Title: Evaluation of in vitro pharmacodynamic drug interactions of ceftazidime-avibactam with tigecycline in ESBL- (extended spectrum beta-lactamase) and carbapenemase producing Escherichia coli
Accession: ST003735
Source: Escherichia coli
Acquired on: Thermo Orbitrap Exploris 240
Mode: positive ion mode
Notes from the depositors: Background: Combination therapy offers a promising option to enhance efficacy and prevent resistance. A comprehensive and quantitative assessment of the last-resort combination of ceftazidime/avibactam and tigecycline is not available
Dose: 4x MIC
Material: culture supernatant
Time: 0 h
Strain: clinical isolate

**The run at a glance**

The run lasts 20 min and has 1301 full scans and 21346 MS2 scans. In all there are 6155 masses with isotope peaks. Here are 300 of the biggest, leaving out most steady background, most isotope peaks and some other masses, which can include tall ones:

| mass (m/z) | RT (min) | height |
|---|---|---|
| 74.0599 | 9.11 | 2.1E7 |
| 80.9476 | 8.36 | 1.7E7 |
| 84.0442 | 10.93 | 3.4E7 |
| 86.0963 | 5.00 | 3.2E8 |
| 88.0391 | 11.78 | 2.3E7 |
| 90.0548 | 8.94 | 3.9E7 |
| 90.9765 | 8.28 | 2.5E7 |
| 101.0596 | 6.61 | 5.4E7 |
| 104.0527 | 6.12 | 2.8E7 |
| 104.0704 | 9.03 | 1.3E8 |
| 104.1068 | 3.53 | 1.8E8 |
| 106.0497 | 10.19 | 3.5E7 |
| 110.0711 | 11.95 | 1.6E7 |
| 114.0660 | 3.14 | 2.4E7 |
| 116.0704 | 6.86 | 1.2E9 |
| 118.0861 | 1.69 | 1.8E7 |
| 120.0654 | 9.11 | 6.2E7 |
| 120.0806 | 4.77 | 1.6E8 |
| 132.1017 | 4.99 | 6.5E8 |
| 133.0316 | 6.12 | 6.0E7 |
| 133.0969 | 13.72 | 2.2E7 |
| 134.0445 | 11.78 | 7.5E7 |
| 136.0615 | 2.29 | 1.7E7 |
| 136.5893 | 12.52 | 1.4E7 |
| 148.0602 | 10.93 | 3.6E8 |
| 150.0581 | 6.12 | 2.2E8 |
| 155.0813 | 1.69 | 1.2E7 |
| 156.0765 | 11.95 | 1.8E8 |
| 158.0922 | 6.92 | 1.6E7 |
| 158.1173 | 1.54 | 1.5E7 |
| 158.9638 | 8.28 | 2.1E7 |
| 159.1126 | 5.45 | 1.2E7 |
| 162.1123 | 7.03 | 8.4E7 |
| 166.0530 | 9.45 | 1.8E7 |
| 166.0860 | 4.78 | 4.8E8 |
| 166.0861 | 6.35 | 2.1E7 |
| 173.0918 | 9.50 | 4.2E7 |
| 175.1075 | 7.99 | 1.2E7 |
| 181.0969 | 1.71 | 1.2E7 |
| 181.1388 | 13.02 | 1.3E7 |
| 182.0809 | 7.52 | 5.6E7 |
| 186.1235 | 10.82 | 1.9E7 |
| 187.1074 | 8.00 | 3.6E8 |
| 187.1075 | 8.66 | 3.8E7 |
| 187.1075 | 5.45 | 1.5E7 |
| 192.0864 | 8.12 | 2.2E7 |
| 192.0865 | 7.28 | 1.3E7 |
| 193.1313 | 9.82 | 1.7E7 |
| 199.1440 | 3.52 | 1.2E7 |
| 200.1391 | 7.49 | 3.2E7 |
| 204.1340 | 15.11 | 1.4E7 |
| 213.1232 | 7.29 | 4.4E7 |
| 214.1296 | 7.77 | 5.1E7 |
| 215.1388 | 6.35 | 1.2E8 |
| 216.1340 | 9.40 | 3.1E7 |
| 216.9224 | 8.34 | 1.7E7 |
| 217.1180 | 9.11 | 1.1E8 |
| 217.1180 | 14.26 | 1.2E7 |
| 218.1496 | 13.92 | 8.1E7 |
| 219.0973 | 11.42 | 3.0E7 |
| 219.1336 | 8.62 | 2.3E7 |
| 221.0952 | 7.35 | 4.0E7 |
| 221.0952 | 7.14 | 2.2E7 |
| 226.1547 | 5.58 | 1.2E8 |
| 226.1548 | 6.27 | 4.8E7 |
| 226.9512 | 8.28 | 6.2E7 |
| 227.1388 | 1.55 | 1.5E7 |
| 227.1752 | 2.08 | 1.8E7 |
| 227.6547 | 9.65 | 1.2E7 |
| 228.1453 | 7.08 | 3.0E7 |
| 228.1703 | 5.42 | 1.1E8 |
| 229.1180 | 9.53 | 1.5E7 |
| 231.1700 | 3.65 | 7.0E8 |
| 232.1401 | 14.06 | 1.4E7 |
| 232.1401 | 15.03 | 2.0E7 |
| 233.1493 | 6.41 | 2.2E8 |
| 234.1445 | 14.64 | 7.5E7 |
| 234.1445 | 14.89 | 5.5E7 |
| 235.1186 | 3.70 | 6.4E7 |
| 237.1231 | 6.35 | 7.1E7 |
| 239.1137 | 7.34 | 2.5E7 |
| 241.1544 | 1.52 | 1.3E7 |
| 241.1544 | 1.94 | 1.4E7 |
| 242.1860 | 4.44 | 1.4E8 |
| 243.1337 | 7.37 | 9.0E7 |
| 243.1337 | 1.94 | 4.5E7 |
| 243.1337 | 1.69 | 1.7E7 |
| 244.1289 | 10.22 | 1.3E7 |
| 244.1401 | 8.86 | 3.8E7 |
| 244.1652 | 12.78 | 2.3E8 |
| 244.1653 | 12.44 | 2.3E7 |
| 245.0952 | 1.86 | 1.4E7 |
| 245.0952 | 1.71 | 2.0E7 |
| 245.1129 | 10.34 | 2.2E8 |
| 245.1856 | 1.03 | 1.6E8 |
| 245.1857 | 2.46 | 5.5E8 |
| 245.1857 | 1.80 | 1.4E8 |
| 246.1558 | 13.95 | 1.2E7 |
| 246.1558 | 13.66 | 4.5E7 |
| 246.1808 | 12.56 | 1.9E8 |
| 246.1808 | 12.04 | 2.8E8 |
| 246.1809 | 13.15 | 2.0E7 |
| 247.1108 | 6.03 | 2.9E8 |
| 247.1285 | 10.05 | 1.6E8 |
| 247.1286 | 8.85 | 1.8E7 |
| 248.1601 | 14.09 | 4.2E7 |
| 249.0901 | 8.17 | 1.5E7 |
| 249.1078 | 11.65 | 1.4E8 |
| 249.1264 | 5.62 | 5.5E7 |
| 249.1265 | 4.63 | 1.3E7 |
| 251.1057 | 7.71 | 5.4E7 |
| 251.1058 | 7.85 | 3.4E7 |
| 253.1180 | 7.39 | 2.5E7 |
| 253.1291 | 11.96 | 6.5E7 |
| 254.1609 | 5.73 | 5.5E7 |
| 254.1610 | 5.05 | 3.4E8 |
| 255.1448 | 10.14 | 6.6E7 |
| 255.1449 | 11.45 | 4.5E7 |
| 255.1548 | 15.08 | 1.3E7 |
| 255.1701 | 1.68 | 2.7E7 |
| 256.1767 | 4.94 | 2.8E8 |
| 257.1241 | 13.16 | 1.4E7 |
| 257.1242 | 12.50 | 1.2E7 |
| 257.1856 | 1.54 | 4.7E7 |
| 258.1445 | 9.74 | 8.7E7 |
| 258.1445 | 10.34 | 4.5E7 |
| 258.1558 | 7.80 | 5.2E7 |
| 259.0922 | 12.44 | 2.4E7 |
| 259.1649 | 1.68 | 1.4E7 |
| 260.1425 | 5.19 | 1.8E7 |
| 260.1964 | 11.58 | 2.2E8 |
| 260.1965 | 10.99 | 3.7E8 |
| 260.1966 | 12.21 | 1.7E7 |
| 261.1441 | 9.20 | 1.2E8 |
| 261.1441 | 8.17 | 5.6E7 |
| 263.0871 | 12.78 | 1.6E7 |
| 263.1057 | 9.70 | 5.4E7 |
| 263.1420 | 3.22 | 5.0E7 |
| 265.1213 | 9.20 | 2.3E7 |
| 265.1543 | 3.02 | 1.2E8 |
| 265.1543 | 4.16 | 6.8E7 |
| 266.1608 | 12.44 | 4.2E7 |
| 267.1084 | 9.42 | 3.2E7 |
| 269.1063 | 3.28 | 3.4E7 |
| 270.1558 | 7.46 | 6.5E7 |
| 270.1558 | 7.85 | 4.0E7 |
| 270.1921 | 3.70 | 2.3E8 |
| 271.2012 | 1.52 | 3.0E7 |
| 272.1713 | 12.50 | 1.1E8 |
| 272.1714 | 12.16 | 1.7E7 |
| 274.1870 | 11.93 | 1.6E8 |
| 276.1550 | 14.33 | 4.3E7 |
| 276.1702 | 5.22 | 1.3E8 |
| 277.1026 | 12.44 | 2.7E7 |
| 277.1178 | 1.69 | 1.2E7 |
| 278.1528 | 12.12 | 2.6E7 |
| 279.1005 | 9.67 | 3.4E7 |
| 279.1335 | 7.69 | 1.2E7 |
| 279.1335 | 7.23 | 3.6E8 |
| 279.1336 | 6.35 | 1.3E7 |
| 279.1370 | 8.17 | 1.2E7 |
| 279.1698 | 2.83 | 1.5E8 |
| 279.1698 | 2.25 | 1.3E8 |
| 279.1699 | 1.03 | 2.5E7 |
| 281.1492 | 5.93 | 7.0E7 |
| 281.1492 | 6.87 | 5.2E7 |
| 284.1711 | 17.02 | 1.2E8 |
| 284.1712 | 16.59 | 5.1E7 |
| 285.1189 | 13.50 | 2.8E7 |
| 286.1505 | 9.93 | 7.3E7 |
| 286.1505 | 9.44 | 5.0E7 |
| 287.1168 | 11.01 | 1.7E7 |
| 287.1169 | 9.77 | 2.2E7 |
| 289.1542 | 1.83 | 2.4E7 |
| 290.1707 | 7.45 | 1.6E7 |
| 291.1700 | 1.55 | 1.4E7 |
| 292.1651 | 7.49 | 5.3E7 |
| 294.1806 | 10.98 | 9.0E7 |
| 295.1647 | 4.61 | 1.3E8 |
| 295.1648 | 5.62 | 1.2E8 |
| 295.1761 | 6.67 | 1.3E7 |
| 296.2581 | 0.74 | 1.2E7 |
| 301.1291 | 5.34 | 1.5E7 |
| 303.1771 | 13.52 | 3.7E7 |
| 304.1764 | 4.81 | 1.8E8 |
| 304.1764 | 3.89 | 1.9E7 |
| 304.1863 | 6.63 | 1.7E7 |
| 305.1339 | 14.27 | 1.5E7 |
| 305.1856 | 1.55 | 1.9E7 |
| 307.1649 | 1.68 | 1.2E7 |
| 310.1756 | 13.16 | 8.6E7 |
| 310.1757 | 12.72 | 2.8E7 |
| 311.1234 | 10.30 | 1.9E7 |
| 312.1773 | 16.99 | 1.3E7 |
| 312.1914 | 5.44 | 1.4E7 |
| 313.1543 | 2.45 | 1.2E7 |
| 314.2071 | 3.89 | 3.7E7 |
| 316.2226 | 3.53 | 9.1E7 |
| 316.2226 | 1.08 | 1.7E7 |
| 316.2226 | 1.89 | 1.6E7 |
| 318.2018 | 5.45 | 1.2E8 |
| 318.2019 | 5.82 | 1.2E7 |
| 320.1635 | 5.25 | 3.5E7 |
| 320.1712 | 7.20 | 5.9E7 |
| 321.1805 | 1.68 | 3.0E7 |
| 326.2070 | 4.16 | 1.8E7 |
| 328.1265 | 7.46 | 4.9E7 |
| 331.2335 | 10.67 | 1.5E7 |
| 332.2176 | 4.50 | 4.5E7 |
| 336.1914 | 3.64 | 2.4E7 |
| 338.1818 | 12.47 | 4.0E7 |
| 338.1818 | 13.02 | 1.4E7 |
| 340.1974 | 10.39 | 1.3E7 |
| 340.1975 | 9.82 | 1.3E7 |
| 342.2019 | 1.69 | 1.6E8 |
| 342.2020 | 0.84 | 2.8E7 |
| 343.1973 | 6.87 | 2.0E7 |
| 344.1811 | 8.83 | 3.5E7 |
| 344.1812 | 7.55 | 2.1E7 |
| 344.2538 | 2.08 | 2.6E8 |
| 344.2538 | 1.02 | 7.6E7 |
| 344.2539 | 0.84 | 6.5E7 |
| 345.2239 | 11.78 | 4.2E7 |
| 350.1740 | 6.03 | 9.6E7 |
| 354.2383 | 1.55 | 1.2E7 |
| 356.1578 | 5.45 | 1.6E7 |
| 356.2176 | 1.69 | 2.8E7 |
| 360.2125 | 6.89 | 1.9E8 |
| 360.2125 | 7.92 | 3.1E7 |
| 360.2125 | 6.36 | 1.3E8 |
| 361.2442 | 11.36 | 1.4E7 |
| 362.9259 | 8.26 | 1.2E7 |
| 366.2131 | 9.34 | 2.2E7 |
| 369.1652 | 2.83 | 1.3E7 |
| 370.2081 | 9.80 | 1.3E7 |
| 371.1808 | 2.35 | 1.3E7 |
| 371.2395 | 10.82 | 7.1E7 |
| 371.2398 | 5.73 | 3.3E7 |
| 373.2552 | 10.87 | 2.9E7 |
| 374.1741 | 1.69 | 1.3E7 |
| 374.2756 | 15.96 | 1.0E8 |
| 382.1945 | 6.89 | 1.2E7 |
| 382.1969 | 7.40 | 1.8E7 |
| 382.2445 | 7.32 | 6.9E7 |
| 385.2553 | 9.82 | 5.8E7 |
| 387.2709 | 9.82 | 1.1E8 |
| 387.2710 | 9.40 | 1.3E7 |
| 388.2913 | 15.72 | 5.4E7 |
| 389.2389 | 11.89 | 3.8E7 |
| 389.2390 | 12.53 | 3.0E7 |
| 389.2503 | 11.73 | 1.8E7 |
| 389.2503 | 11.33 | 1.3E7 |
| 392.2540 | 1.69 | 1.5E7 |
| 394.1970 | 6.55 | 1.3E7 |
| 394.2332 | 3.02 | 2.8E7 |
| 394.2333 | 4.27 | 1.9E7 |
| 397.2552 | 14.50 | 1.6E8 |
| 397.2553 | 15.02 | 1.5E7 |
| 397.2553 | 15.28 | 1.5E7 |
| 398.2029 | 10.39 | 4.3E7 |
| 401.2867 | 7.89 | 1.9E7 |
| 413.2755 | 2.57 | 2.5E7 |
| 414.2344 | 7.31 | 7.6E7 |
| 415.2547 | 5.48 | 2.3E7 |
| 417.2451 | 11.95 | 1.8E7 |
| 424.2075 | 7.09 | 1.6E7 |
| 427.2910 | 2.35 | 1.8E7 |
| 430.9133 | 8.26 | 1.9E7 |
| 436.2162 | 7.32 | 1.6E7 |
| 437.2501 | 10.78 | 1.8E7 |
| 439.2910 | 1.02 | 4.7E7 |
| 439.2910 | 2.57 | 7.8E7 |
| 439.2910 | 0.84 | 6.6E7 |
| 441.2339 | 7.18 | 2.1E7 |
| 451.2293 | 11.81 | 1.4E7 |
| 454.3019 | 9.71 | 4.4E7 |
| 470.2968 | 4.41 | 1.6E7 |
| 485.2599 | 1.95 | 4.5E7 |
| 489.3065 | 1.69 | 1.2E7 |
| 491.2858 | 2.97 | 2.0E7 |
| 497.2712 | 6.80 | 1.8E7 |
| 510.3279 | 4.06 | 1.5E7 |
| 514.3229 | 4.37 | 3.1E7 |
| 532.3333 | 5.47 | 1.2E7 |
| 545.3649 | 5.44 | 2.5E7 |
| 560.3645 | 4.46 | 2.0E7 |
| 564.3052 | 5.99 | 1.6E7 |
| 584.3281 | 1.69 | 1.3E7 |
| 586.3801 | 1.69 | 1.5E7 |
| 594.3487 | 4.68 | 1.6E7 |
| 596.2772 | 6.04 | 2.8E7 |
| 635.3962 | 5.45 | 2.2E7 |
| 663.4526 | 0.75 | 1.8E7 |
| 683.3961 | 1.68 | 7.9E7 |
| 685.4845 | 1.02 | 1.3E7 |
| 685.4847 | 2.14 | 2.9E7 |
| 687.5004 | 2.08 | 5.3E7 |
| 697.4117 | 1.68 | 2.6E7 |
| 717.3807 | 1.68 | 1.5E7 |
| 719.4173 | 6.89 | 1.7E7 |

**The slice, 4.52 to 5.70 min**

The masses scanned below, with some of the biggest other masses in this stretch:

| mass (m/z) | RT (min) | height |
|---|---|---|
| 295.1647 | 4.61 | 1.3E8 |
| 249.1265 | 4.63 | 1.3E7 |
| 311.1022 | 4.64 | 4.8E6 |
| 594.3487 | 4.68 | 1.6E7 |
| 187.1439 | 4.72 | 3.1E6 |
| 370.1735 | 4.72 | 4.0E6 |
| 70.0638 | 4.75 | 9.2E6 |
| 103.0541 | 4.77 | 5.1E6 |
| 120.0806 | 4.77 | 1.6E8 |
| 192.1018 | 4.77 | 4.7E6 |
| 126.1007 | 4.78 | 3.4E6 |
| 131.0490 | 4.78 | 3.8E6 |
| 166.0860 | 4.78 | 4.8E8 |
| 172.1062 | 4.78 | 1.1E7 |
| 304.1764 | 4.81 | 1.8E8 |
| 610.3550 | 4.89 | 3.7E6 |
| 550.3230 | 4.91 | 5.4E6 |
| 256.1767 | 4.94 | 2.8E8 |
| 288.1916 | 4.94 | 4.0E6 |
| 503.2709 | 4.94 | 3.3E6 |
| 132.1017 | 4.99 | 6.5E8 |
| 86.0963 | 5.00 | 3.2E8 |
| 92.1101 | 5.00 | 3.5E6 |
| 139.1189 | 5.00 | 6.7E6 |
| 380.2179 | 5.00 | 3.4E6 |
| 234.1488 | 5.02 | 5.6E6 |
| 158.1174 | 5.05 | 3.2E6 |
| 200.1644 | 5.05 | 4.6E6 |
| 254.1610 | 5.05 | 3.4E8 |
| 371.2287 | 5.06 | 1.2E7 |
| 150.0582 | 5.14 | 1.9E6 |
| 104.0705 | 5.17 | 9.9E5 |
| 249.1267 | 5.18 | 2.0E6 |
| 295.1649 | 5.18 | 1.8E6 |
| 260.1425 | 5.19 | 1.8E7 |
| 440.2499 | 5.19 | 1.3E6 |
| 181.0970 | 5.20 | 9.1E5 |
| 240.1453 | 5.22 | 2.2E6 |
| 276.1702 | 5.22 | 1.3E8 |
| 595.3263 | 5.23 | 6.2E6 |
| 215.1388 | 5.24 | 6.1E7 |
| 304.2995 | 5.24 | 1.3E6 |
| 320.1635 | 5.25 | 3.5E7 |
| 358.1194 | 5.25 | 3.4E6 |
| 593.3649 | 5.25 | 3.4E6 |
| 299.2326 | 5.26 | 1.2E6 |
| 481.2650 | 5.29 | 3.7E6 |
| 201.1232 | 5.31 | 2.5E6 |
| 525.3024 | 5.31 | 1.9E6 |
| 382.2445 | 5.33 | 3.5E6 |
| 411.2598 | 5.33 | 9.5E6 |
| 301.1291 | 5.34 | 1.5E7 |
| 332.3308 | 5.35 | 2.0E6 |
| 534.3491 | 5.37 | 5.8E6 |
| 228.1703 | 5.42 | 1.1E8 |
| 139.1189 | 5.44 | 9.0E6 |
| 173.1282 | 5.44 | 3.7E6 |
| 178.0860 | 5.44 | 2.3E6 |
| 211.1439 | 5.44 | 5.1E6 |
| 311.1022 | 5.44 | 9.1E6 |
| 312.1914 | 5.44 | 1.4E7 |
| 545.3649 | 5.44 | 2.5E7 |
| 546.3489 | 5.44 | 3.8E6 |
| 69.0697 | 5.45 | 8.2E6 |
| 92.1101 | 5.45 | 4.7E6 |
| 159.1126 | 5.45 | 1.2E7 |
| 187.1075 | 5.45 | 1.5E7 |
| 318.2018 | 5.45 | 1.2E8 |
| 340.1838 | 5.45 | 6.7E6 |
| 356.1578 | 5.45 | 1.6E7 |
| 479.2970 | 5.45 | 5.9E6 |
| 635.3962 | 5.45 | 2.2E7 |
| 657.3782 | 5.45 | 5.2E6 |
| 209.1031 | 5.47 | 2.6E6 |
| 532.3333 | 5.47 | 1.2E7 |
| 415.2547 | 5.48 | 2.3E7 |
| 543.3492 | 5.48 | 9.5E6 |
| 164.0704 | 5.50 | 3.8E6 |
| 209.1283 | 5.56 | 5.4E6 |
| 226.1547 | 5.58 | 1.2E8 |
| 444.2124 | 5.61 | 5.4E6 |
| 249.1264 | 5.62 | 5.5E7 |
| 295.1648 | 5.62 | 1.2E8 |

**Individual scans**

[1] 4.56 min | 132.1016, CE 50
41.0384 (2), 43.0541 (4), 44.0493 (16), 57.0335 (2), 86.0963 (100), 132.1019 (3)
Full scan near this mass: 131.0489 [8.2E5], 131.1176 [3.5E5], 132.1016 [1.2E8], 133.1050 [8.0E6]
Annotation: [M+H]+ of C6H13NO2; probably Leucine, CC(C)CC(N)C(=O)O or a near isomer. Estimated probability 0.83. Class: Carboxylic acids and derivatives.
Peak formulas, by exact mass: 43.0541 C3H7+ (C3H7NO2 lost); 44.0493 C2H6N+ (C4H8O2 lost); 86.0963 C5H12N+ (CH2O2 lost); 132.1019 C6H14NO2+ (precursor)

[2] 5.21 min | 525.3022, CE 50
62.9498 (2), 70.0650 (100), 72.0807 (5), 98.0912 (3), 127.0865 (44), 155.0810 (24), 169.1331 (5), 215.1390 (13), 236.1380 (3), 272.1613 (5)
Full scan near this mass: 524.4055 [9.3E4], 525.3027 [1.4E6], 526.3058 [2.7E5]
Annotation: Composition C24H41N6O7+; not identified further. Estimated probability 0.99. Class: Polypeptides.
Peak formulas, by exact mass: 70.0650 C4H8N+; 72.0807 C4H10N+; 127.0865 C6H11N2O+; 155.0810 C7H11N2O2+; 169.1331 C9H17N2O+; 215.1390 C10H19N2O3+

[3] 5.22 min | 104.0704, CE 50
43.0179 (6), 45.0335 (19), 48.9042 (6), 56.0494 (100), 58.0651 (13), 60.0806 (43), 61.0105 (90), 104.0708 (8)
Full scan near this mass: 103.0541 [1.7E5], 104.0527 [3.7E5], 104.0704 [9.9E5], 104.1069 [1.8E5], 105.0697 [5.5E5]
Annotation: C4H10NO2+; most likely C4H9NO2 as [M+H]+. No structure assigned. Estimated probability 0.99.
Peak formulas, by exact mass: 43.0179 C2H3O+ (C2H7NO lost); 45.0335 C2H5O+ (C2H5NO lost); 56.0494 C3H6N+ (CH4O2 lost); 58.0651 C3H8N+ (CH2O2 lost); 60.0806 C3H10N+ (CO2 lost); 104.0708 C4H10NO2+ (precursor)

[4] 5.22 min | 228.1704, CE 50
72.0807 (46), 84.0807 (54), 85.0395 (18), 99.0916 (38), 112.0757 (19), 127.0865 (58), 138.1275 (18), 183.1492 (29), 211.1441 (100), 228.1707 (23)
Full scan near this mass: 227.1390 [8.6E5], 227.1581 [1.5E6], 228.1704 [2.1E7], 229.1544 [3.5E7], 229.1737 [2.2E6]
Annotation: Composition C11H22N3O2+; not identified further. Estimated probability 0.97. Class: Carboxylic acids and derivatives.
Ranked candidates for C11H21N3O2 [M+H]+: 3-(4-aminobutyl)-6-propan-2-ylpiperazine-2,5-dione, CC(C)C1NC(=O)C(CCCCN)NC1=O (in silico) (0.10); none of these (0.90)
Peak formulas, by exact mass: 72.0807 C4H10N+; 84.0807 C5H10N+; 85.0395 C3H5N2O+; 99.0916 C5H11N2+; 112.0757 C6H10NO+; 127.0865 C6H11N2O+; 138.1275 C9H16N+ (C2H6N2O2 lost); 183.1492 C10H19N2O+ (CH3NO lost); 211.1441 C11H19N2O2+ (NH3 lost); 228.1707 C11H22N3O2+ (precursor)

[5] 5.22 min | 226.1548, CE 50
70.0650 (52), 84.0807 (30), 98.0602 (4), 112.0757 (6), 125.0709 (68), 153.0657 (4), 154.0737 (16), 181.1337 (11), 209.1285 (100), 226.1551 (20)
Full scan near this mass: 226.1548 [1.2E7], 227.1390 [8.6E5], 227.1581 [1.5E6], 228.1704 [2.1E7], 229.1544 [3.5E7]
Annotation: C11H20N3O2+; most likely C11H19N3O2 as [M+H]+. No structure assigned. Estimated probability 0.83. Class: Carboxylic acids and derivatives.
Peak formulas, by exact mass: 70.0650 C4H8N+; 84.0807 C5H10N+; 112.0757 C6H10NO+; 125.0709 C6H9N2O+; 154.0737 C7H10N2O2+•; 181.1337 C10H17N2O+ (CH3NO lost); 209.1285 C11H17N2O2+ (NH3 lost); 226.1551 C11H20N3O2+ (precursor)

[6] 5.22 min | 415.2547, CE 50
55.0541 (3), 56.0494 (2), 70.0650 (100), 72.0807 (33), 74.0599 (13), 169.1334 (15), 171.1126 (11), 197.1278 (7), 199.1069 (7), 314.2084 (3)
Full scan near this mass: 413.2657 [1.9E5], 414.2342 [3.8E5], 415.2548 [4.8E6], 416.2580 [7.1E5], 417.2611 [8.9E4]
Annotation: C19H35N4O6+; most likely C19H34N4O6 as [M+H]+. No structure assigned. Estimated probability 1.00. Class: Polypeptides.
Ranked candidates for C19H34N4O6 [M+H]+: CC(C)C(NC(=O)C(NC(=O)C1CCCN1C(=O)C(N)C(C)O)C(C)C)C(=O)O (in silico) (0.21); none of these (0.79)
Peak formulas, by exact mass: 70.0650 C4H8N+; 72.0807 C4H10N+; 74.0599 C3H8NO+; 169.1334 C9H17N2O+; 171.1126 C8H15N2O2+; 197.1278 C10H17N2O2+; 199.1069 C9H15N2O3+

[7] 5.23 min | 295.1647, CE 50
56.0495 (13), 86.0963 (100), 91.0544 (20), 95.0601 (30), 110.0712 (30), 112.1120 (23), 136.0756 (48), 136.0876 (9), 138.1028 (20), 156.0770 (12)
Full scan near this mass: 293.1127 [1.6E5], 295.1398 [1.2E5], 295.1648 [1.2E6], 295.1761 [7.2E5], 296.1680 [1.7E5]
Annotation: [M+H]+ of C15H22N2O4: H-Leu-Tyr-OH, CC(C)CC(N)C(=O)NC(Cc1ccc(O)cc1)C(=O)O, or an isomer much like it. Estimated probability 0.90. Class: Carboxylic acids and derivatives.
Ranked candidates for C15H22N2O4 [M+H]+: H-Leu-Tyr-OH, CC(C)CC(N)C(=O)NC(Cc1ccc(O)cc1)C(=O)O (0.29); Ile-Tyr, CCC(C)C(N)C(=O)NC(Cc1ccc(O)cc1)C(=O)O (0.14); none of these (0.57)
Peak formulas, by exact mass: 56.0495 C3H6N+; 86.0963 C5H12N+; 91.0544 C7H7+; 95.0601 C5H7N2+; 112.1120 C7H14N+; 136.0756 C8H10NO+

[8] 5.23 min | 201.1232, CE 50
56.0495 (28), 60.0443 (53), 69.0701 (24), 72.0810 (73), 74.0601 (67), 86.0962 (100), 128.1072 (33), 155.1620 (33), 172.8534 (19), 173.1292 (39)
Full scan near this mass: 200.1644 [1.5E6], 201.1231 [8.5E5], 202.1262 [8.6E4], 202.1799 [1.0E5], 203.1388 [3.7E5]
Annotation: Composition C9H17N2O3+; not identified further. Estimated probability 1.00. Class: Carboxylic acids and derivatives.
Peak formulas, by exact mass: 56.0495 C3H6N+; 60.0443 C2H6NO+; 69.0701 C5H9+; 72.0810 C4H10N+; 74.0601 C3H8NO+; 86.0962 C5H12N+; 128.1072 C7H14NO+ (C2H3NO2 lost); 173.1292 C8H17N2O2+ (CO lost)

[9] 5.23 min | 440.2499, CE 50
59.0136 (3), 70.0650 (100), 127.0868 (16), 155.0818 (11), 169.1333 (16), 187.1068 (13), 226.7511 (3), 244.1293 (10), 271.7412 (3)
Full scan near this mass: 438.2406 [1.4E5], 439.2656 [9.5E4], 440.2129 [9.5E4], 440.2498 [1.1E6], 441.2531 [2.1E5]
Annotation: C20H34N5O6+; most likely C20H33N5O6 as [M+H]+. No structure assigned. Estimated probability 0.97. Class: Polypeptides.
Ranked candidates for C20H33N5O6 [M+H]+: CC(NC(=O)C1CCCN1C(=O)CNC(=O)C(NC(=O)C1CCCN1)C(C)C)C(=O)O (in silico) (0.14); none of these (0.86)
Peak formulas, by exact mass: 70.0650 C4H8N+; 127.0868 C6H11N2O+; 155.0818 C7H11N2O2+; 169.1333 C9H17N2O+; 187.1068 C8H15N2O3+; 244.1293 C10H18N3O4+

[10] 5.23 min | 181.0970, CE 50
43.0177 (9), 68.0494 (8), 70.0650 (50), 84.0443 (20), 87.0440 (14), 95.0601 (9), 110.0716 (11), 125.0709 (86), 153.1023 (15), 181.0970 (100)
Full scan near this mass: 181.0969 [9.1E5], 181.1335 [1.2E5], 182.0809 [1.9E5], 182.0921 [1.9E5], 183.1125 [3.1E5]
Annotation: Composition C9H13N2O2+; not identified further. Estimated probability 1.00.
Peak formulas, by exact mass: 43.0177 C2H3O+; 68.0494 C4H6N+; 70.0650 C4H8N+; 84.0443 C4H6NO+ (C5H7NO lost); 87.0440 C4H7O2+ (C5H6N2 lost); 95.0601 C5H7N2+ (C4H6O2 lost); 125.0709 C6H9N2O+ (C3H4O lost); 153.1023 C8H13N2O+ (CO lost); 181.0970 C9H13N2O2+ (precursor)

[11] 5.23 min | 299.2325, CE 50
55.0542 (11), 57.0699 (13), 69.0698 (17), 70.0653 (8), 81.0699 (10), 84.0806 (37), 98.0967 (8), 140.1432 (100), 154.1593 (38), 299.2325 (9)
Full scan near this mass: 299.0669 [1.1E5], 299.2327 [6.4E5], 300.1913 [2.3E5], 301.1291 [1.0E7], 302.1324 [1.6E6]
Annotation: C16H31N2O3+; most likely C16H30N2O3 as [M+H]+. No structure assigned. Estimated probability 0.94. Class: Carboxylic acids and derivatives.
Ranked candidates for C16H30N2O3 [M+H]+: CC(C)CC(NC(=O)C(C(C)C)N1CCCCC1)C(=O)O (0.07); CCC(C)C(NC(=O)C(C(C)C)N1CCCCC1)C(=O)O (in silico) (0.07); none of these (0.86)
Peak formulas, by exact mass: 55.0542 C4H7+; 57.0699 C4H9+; 69.0698 C5H9+; 70.0653 C4H8N+; 81.0699 C6H9+; 84.0806 C5H10N+; 98.0967 C6H12N+; 140.1432 C9H18N+; 154.1593 C10H20N+; 299.2325 C16H31N2O3+ (precursor)

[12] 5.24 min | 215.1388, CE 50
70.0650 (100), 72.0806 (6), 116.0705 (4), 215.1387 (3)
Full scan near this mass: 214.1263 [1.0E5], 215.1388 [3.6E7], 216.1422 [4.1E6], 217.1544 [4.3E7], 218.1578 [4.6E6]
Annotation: Composition C10H19N2O3+; not identified further. Estimated probability 1.00. Class: Carboxylic acids and derivatives. Possibly formed in the source.
Peak formulas, by exact mass: 70.0650 C4H8N+; 72.0806 C4H10N+; 116.0705 C5H10NO2+ (C5H9NO lost); 215.1387 C10H19N2O3+ (precursor)

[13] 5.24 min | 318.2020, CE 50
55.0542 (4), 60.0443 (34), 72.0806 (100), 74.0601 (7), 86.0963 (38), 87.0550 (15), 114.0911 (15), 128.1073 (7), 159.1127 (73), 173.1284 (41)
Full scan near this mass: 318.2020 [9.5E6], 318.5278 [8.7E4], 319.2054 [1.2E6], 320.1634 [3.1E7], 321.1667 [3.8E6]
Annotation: C14H28N3O5+; most likely C14H27N3O5 as [M+H]+. No structure assigned. Estimated probability 1.00. Class: Carboxylic acids and derivatives.
Ranked candidates for C14H27N3O5 [M+H]+: Ser-Val-Leu, CC(C)CC(NC(=O)C(NC(=O)C(N)CO)C(C)C)C(=O)O (0.12); Ser-Leu-Val, CC(C)CC(NC(=O)C(N)CO)C(=O)NC(C(=O)O)C(C)C (0.06); Ser-Val-Ile, CCC(C)C(NC(=O)C(NC(=O)C(N)CO)C(C)C)C(=O)O (0.04); none of these (0.78)
Peak formulas, by exact mass: 55.0542 C4H7+; 60.0443 C2H6NO+; 72.0806 C4H10N+; 74.0601 C3H8NO+; 86.0963 C5H12N+; 87.0550 C3H7N2O+; 114.0911 C6H12NO+; 128.1073 C7H14NO+; 159.1127 C7H15N2O2+; 173.1284 C8H17N2O2+

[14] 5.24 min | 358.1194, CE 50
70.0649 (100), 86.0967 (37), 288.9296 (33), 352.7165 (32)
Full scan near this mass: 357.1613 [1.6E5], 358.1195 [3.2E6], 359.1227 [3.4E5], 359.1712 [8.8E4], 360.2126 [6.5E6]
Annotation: C13H25KN3O4S+; most likely C13H25N3O4S as [M+K]+. No structure assigned. Estimated probability 0.93. Class: Carboxylic acids and derivatives. This ion alone may not settle the call.
Peak formulas, by exact mass: 70.0649 C4H8N+; 86.0967 C5H12N+

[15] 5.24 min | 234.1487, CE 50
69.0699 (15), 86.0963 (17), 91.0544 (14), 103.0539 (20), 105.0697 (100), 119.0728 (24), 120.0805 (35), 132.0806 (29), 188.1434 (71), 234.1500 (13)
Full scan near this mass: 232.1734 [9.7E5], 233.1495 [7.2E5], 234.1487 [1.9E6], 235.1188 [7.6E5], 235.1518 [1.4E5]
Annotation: Composition C14H20NO2+; not identified further. Estimated probability 1.00.
Peak formulas, by exact mass: 69.0699 C5H9+; 86.0963 C5H12N+; 91.0544 C7H7+; 103.0539 C8H7+; 105.0697 C8H9+; 119.0728 C8H9N+•; 120.0805 C8H10N+; 132.0806 C9H10N+; 188.1434 C13H18N+ (CH2O2 lost); 234.1500 C14H20NO2+ (precursor)

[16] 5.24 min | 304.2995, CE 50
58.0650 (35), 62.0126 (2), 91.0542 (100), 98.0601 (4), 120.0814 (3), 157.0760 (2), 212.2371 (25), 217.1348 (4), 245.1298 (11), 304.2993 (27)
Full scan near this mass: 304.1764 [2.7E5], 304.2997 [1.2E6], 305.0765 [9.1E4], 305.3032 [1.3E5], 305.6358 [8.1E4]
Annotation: [M]+ of C21H38N: Benzododecinium, CCCCCCCCCCCC[N+](C)(C)Cc1ccccc1, or an isomer much like it. Estimated probability 0.98. Class: Benzene and substituted derivatives.
Peak formulas, by exact mass: 58.0650 C3H8N+; 91.0542 C7H7+; 212.2371 C14H30N+ (C7H8 lost); 304.2993 C21H38N+ (precursor)

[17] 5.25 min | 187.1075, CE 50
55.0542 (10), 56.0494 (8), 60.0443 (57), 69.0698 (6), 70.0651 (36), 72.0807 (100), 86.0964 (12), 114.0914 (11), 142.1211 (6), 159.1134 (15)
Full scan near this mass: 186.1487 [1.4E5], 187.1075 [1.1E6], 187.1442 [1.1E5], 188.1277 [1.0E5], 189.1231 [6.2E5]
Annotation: Composition C8H15N2O3+; not identified further. Estimated probability 1.00. Class: Carboxylic acids and derivatives. Possibly formed in the source.
Peak formulas, by exact mass: 55.0542 C4H7+; 56.0494 C3H6N+; 60.0443 C2H6NO+; 69.0698 C5H9+; 70.0651 C4H8N+; 72.0807 C4H10N+; 86.0964 C5H12N+; 114.0914 C6H12NO+ (C2H3NO2 lost); 159.1134 C7H15N2O2+ (CO lost)

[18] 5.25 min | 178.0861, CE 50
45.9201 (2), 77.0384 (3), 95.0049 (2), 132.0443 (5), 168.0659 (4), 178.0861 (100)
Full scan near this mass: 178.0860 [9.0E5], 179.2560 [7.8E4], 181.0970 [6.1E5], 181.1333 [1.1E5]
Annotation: C10H12NO2+; most likely C10H11NO2 as [M+H]+. No structure assigned. Estimated probability 0.92.
Ranked candidates for C10H11NO2 [M+H]+: 3-ethoxy-2,3-dihydroisoindol-1-one, CCOC1NC(=O)c2ccccc21 (0.08); O=C(CCO)c1ccc2n1C=CC2 (in silico) (0.04); none of these (0.88)
Peak formulas, by exact mass: 77.0384 C6H5+; 132.0443 C8H6NO+ (C2H6O lost); 178.0861 C10H12NO2+ (precursor)

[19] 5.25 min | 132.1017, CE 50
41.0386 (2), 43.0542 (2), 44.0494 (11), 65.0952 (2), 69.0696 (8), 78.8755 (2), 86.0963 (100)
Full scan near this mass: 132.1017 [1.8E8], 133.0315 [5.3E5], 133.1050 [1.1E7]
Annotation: Formula C6H13NO2, ion [M+H]+. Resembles Leucine (CC(C)CC(N)C(=O)O) but not peak for peak; possibly an isomer. Ambiguous: Norleucine (CCCCC(N)C(=O)O) fits too. Belongs to Carboxylic acids and derivatives.
Peak formulas, by exact mass: 41.0386 C3H5+ (C3H9NO2 lost); 43.0542 C3H7+ (C3H7NO2 lost); 44.0494 C2H6N+ (C4H8O2 lost); 69.0696 C5H9+ (CH5NO2 lost); 86.0963 C5H12N+ (CH2O2 lost)

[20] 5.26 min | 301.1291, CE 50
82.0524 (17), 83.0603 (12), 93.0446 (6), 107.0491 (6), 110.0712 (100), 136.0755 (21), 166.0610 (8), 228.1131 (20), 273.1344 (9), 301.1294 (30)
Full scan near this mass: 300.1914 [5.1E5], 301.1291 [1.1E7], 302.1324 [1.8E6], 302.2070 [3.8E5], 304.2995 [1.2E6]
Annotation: C15H17N4O3+; most likely C15H16N4O3 as [M+H]+. No structure assigned. Estimated probability 0.93. Class: Carboxylic acids and derivatives.
Ranked candidates: O=C1NC(Cc2cnc[nH]2)C(=O)NC1Cc1ccc(O)cc1 as [M+H]+ (in silico) (0.19); YH dipeptide, NC(Cc1ccc(O)cc1)C(=O)NC(Cc1cnc[nH]1)C(=O)O as [M+H-H2O]+ (0.05); none of these (0.76)
Peak formulas, by exact mass: 83.0603 C4H7N2+; 93.0446 C5H5N2+; 107.0491 C7H7O+; 110.0712 C5H8N3+; 136.0755 C8H10NO+; 166.0610 C7H8N3O2+; 228.1131 C13H14N3O+ (C2H3NO2 lost); 273.1344 C14H17N4O2+ (CO lost); 301.1294 C15H17N4O3+ (precursor)

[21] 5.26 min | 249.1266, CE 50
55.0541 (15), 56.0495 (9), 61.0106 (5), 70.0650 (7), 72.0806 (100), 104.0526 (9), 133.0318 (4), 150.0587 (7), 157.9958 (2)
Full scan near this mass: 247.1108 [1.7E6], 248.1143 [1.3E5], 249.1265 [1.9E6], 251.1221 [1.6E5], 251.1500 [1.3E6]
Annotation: C10H20N2O3S, [M+H]+, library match (level 2). SMILES C(=O)(NC(CCSC)C(=O)O)C(N)C(C)C. Belongs to Carboxylic acids and derivatives.
Peak formulas, by exact mass: 55.0541 C4H7+; 56.0495 C3H6N+; 70.0650 C4H8N+; 72.0806 C4H10N+ valine immonium; 104.0526 C4H10NS+; 133.0318 C5H9O2S+ (*C(CCSC)C(=O)O); 150.0587 C5H12NO2S+ (*NC(CCSC)C(=O)O)

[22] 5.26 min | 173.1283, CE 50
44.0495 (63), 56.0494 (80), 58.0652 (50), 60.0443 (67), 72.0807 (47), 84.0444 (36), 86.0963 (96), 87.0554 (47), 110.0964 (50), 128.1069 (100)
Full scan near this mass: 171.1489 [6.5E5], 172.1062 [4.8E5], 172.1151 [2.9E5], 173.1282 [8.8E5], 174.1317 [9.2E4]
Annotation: Composition C8H17N2O2+; not identified further. Estimated probability 0.99.
Peak formulas, by exact mass: 44.0495 C2H6N+; 56.0494 C3H6N+; 58.0652 C3H8N+; 60.0443 C2H6NO+; 72.0807 C4H10N+; 84.0444 C4H6NO+ (C4H11NO lost); 86.0963 C5H12N+ (C3H5NO2 lost); 87.0554 C3H7N2O+ (C5H10O lost); 110.0964 C7H12N+ (CH5NO2 lost); 128.1069 C7H14NO+ (CH3NO lost)

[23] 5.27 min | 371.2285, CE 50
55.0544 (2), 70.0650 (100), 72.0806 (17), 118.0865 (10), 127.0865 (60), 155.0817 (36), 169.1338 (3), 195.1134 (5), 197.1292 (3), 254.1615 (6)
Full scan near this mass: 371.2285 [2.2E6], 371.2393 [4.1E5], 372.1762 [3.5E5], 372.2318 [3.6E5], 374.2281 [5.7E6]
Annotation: C17H31N4O5+; most likely C17H30N4O5 as [M+H]+. No structure assigned. Estimated probability 1.00. Class: Polypeptides.
Ranked candidates for C17H30N4O5 [M+H]+: CC(C)C(NC(=O)C(NC(=O)C1CCCN1C(=O)CN)C(C)C)C(=O)O (in silico) (0.22); none of these (0.78)
Peak formulas, by exact mass: 70.0650 C4H8N+; 72.0806 C4H10N+; 118.0865 C5H12NO2+; 127.0865 C6H11N2O+; 155.0817 C7H11N2O2+; 195.1134 C10H15N2O2+

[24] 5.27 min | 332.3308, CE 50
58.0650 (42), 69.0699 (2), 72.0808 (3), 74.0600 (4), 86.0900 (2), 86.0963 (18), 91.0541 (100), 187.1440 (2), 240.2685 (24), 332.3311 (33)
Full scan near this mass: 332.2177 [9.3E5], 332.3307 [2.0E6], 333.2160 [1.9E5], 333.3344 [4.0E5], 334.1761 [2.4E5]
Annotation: Composition C23H42N+; not identified further. Estimated probability 1.00. Class: Benzene and substituted derivatives.
Peak formulas, by exact mass: 58.0650 C3H8N+; 86.0963 C5H12N+; 91.0541 C7H7+; 240.2685 C16H34N+ (C7H8 lost); 332.3311 C23H42N+ (precursor)

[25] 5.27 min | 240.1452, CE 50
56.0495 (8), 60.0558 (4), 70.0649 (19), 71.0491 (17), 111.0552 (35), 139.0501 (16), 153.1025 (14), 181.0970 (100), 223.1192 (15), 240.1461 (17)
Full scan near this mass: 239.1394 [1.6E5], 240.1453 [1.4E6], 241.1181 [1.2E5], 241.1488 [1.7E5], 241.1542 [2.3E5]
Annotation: C10H18N5O2+; most likely C10H17N5O2 as [M+H]+. No structure assigned. Estimated probability 0.85.
Peak formulas, by exact mass: 56.0495 C3H6N+; 70.0649 C4H8N+; 71.0491 C4H7O+; 111.0552 C5H7N2O+; 139.0501 C6H7N2O2+; 153.1025 C8H13N2O+ (C2H5N3O lost); 181.0970 C9H13N2O2+ (CH5N3 lost); 223.1192 C10H15N4O2+ (NH3 lost); 240.1461 C10H18N5O2+ (precursor)

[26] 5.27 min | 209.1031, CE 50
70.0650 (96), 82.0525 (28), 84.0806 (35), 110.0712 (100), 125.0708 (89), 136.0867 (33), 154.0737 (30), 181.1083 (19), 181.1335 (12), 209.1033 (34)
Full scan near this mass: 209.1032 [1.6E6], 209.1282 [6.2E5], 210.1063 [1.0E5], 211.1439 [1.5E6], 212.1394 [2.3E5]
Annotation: Composition C9H13N4O2+; not identified further. Estimated probability 0.99. Class: Carboxylic acids and derivatives.
Peak formulas, by exact mass: 70.0650 C4H8N+; 84.0806 C5H10N+; 110.0712 C5H8N3+ (C4H5NO2 lost); 125.0708 C6H9N2O+ (C3H4N2O lost); 136.0867 C7H10N3+ (C2H3NO2 lost); 154.0737 C7H10N2O2+•; 181.1083 C8H13N4O+ (CO lost); 209.1033 C9H13N4O2+ (precursor)

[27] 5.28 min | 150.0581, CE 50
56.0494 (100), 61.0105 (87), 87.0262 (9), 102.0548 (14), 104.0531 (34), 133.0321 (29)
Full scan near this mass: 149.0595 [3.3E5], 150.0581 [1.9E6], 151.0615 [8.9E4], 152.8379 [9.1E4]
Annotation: [M+H]+ of Methionine (C5H11NO2S); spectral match. CSCCC(N)C(=O)O. Compound class: Organic acids and derivatives > Carboxylic acids and derivatives.
Peak formulas, by exact mass: 56.0494 C3H6N+ (C2H6O2S lost); 61.0105 C2H5S+ (C3H7NO2 lost); 102.0548 C4H8NO2+ (CH4S lost); 104.0531 C4H10NS+ (CH2O2 lost); 133.0321 C5H9O2S+ (NH3 lost)

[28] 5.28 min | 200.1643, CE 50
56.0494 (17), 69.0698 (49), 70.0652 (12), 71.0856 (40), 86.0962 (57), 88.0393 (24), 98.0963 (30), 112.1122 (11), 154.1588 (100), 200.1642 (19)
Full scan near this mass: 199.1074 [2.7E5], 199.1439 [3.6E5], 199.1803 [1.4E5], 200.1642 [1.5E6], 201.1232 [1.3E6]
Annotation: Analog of 2-methyl-2-(piperidin-1-yl)propanoic acid (CC(C)(C(=O)O)N1CCCCC1); mass difference +28.0313, +C2H4. Ion C11H22NO2+, neutral C11H21NO2. The link is tentative.
Peak formulas, by exact mass: 56.0494 C3H6N+; 69.0698 C5H9+; 70.0652 C4H8N+; 86.0962 C5H12N+; 98.0963 C6H12N+; 112.1122 C7H14N+ (C4H8O2 lost); 154.1588 C10H20N+ (CH2O2 lost); 200.1642 C11H22NO2+ (precursor)

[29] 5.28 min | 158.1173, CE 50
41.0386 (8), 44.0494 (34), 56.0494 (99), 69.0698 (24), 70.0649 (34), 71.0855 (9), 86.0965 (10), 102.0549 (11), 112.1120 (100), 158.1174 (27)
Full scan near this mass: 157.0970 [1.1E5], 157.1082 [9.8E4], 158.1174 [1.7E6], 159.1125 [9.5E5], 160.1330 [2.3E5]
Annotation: C8H16NO2+; most likely C8H15NO2 as [M+H]+. No structure assigned. Estimated probability 0.85. Class: Carboxylic acids and derivatives.
Ranked candidates for C8H15NO2 [M+H]+: 2-(ethenylamino)-4-methylpentanoic acid, C=CNC(CC(C)C)C(=O)O (0.15); 2-methyl-4-(2-methylpropyl)-1,3-oxazolidin-5-one, CC(C)CC1NC(C)OC1=O (0.09); 2-(pentylideneamino)propanoic acid, CCCCC=NC(C)C(=O)O (0.06); C=CNC(C(=O)O)C(C)CC (in silico) (0.05); none of these (0.65)
Peak formulas, by exact mass: 41.0386 C3H5+; 44.0494 C2H6N+; 56.0494 C3H6N+; 69.0698 C5H9+ (C3H7NO2 lost); 70.0649 C4H8N+ (C4H8O2 lost); 71.0855 C5H11+ (C3H5NO2 lost); 86.0965 C5H12N+ (C3H4O2 lost); 102.0549 C4H8NO2+ (C4H8 lost); 112.1120 C7H14N+ (CH2O2 lost); 158.1174 C8H16NO2+ (precursor)

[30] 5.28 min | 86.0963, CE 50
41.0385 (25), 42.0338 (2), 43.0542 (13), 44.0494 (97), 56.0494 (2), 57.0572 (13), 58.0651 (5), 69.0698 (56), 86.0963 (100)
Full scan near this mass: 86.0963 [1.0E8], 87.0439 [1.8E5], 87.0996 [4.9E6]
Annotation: This mass peaks at the same time as that of scan 1, which has this ion among its fragments, so it may be a piece formed before the scan. Without that clue: Composition C5H12N+; not identified further. Possibly formed in the source. Estimated probability 1.00.
Peak formulas, by exact mass: 41.0385 C3H5+ (C2H7N lost); 43.0542 C3H7+ (C2H5N lost); 44.0494 C2H6N+ (C3H6 lost); 58.0651 C3H8N+ (C2H4 lost); 69.0698 C5H9+ (NH3 lost); 86.0963 C5H12N+ (precursor)

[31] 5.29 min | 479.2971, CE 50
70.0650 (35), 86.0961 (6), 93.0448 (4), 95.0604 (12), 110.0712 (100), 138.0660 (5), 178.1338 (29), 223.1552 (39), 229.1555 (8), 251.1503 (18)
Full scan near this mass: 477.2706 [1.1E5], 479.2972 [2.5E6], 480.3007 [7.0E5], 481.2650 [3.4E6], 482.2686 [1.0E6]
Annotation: Composition C23H39N6O5+; not identified further. Estimated probability 1.00. Class: Polypeptides.
Peak formulas, by exact mass: 70.0650 C4H8N+; 86.0961 C5H12N+; 93.0448 C5H5N2+; 95.0604 C5H7N2+; 110.0712 C5H8N3+; 138.0660 C6H8N3O+; 178.1338 C10H16N3+; 223.1552 C11H19N4O+; 251.1503 C12H19N4O2+

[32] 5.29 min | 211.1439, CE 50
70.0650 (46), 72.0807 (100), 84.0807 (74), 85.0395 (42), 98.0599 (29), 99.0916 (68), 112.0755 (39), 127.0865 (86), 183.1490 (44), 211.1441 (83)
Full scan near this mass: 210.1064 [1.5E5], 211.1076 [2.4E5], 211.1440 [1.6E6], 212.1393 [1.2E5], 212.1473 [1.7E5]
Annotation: Composition C11H19N2O2+; not identified further. Estimated probability 1.00. Class: Carboxylic acids and derivatives.
Peak formulas, by exact mass: 70.0650 C4H8N+; 72.0807 C4H10N+; 84.0807 C5H10N+; 85.0395 C3H5N2O+; 98.0599 C5H8NO+; 99.0916 C5H11N2+; 112.0755 C6H10NO+ (C5H9NO lost); 127.0865 C6H11N2O+ (C5H8O lost); 183.1490 C10H19N2O+ (CO lost); 211.1441 C11H19N2O2+ (precursor)

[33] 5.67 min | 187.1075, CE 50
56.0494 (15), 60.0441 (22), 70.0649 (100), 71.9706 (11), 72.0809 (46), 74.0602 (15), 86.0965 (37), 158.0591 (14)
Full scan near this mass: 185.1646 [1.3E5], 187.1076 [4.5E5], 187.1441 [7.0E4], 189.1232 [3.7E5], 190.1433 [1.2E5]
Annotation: Composition C8H15N2O3+; not identified further. Estimated probability 1.00. Class: Carboxylic acids and derivatives.
Peak formulas, by exact mass: 56.0494 C3H6N+; 60.0441 C2H6NO+; 70.0649 C4H8N+; 72.0809 C4H10N+; 74.0602 C3H8NO+; 86.0965 C5H12N+

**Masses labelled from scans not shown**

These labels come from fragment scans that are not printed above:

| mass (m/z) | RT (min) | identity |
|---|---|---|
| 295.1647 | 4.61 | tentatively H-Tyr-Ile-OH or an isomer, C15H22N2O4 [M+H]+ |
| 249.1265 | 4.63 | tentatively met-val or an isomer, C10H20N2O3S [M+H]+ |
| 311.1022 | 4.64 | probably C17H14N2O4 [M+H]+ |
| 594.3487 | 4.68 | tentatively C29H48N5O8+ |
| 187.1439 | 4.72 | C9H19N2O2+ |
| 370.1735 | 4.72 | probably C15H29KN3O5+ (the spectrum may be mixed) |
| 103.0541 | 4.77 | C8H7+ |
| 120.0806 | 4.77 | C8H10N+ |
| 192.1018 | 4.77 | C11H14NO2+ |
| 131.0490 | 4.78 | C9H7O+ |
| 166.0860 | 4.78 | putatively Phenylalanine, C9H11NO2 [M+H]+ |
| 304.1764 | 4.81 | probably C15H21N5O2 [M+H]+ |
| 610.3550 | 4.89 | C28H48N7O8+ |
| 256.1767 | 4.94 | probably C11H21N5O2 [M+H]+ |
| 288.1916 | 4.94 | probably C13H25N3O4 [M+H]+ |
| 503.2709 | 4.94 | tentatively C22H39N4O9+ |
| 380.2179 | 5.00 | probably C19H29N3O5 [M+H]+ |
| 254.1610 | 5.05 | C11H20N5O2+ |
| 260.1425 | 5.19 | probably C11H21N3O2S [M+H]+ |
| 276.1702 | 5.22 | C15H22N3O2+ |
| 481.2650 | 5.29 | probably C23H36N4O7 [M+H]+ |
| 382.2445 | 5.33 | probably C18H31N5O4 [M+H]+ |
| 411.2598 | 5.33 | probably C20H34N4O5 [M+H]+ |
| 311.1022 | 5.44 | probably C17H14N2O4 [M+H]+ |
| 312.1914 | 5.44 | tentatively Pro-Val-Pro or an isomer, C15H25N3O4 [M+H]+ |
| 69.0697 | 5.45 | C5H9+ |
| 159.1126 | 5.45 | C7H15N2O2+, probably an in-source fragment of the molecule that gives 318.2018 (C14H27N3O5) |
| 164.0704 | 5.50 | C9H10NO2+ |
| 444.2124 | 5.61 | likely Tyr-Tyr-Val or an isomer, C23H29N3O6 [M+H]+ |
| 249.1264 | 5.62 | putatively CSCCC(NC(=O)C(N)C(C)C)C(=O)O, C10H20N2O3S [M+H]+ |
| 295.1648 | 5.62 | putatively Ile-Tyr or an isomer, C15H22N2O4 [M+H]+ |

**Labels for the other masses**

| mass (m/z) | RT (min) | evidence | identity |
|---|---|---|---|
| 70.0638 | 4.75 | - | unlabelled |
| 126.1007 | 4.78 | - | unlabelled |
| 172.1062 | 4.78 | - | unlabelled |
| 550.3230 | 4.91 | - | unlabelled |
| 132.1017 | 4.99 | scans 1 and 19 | likely Leucine or an isomer, C6H13NO2 [M+H]+ |
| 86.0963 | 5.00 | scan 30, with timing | C5H12N+, probably an in-source fragment of the molecule that gives 132.1017 (likely Leucine or an isomer) |
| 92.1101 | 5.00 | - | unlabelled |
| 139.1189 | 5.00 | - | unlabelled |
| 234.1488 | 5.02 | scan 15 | C14H20NO2+ |
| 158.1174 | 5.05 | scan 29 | probably C8H15NO2 [M+H]+ |
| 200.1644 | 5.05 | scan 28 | C11H22NO2+ |
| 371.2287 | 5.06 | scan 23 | probably C17H30N4O5 [M+H]+ |
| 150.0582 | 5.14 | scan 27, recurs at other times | putatively Methionine, C5H11NO2S [M+H]+ (perhaps background, or a peak's tail) |
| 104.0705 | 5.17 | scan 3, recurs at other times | probably C4H9NO2 [M+H]+ (perhaps background, or a peak's tail) |
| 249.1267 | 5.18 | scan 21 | putatively CSCCC(NC(=O)C(N)C(C)C)C(=O)O, C10H20N2O3S [M+H]+ |
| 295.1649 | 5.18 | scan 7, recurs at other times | H-Leu-Tyr-OH or an isomer, C15H22N2O4 [M+H]+ (perhaps background, or a peak's tail) |
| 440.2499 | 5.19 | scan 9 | probably C20H33N5O6 [M+H]+ |
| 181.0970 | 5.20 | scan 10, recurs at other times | C9H13N2O2+ (perhaps background, or a peak's tail) |
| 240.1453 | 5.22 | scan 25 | probably C10H17N5O2 [M+H]+ |
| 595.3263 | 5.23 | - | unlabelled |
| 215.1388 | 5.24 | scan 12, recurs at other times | C10H19N2O3+ (perhaps background, or a peak's tail) |
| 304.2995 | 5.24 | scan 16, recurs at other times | Benzododecinium or an isomer, C21H38N [M]+, usually a lab contaminant (perhaps background, or a peak's tail) |
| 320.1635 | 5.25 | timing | probably [M+H]+ of the molecule that gives 358.1194 (C13H25N3O4S) |
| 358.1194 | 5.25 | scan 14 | probably C13H25N3O4S [M+K]+ |
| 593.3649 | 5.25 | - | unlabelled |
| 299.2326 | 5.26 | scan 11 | probably C16H30N2O3 [M+H]+ |
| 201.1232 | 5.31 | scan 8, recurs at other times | C9H17N2O3+ (perhaps background, or a peak's tail) |
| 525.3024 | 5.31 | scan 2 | C24H41N6O7+ |
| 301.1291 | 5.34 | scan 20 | probably C15H16N4O3 [M+H]+ |
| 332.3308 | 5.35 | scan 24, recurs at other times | C23H42N+ (perhaps background, or a peak's tail) |
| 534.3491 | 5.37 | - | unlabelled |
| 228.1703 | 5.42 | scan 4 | C11H22N3O2+ |
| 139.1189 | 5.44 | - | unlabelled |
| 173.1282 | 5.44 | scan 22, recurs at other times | C8H17N2O2+ (perhaps background, or a peak's tail) |
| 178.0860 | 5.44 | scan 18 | probably C10H11NO2 [M+H]+ |
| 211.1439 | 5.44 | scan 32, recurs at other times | C11H19N2O2+ (perhaps background, or a peak's tail) |
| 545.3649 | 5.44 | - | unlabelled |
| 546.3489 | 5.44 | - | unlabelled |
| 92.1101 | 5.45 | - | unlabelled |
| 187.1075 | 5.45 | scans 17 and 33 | C8H15N2O3+ |
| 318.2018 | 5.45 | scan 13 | probably C14H27N3O5 [M+H]+ |
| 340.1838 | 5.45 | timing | probably [M+Na]+ of the molecule that gives 318.2018 (C14H27N3O5) |
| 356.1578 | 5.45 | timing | probably [M+K]+ of the molecule that gives 318.2018 (C14H27N3O5) |
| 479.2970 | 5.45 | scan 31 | C23H39N6O5+ |
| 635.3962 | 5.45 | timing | probably [2M+H]+ of the molecule that gives 318.2018 (C14H27N3O5) |
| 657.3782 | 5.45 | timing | probably [2M+Na]+ of the molecule that gives 318.2018 (C14H27N3O5) |
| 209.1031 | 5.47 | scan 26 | C9H13N4O2+ |
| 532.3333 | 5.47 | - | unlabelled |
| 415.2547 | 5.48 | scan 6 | probably C19H34N4O6 [M+H]+ |
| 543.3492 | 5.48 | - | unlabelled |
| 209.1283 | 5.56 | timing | probably [M+H-NH3]+ of the molecule that gives 226.1547 (C11H19N3O2) |
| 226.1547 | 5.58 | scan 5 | probably C11H19N3O2 [M+H]+ |

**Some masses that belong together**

- At 4.99 min, 2 masses probably come from one molecule, likely Leucine or an isomer (C6H13NO2): 132.1017 [M+H]+ and 86.0963 fragment.
- At 5.25 min, 2 masses probably come from one molecule, C13H25N3O4S: 358.1194 [M+K]+ and 320.1635 [M+H]+.
- At 5.45 min, 6 masses probably come from one molecule, C14H27N3O5: 318.2018 [M+H]+, 340.1838 [M+Na]+, 356.1578 [M+K]+, 635.3962 [2M+H]+, 657.3782 [2M+Na]+ and 159.1126 fragment.
- At 5.58 min, 2 masses probably come from one molecule, C11H19N3O2: 226.1547 [M+H]+ and 209.1283 [M+H-NH3]+.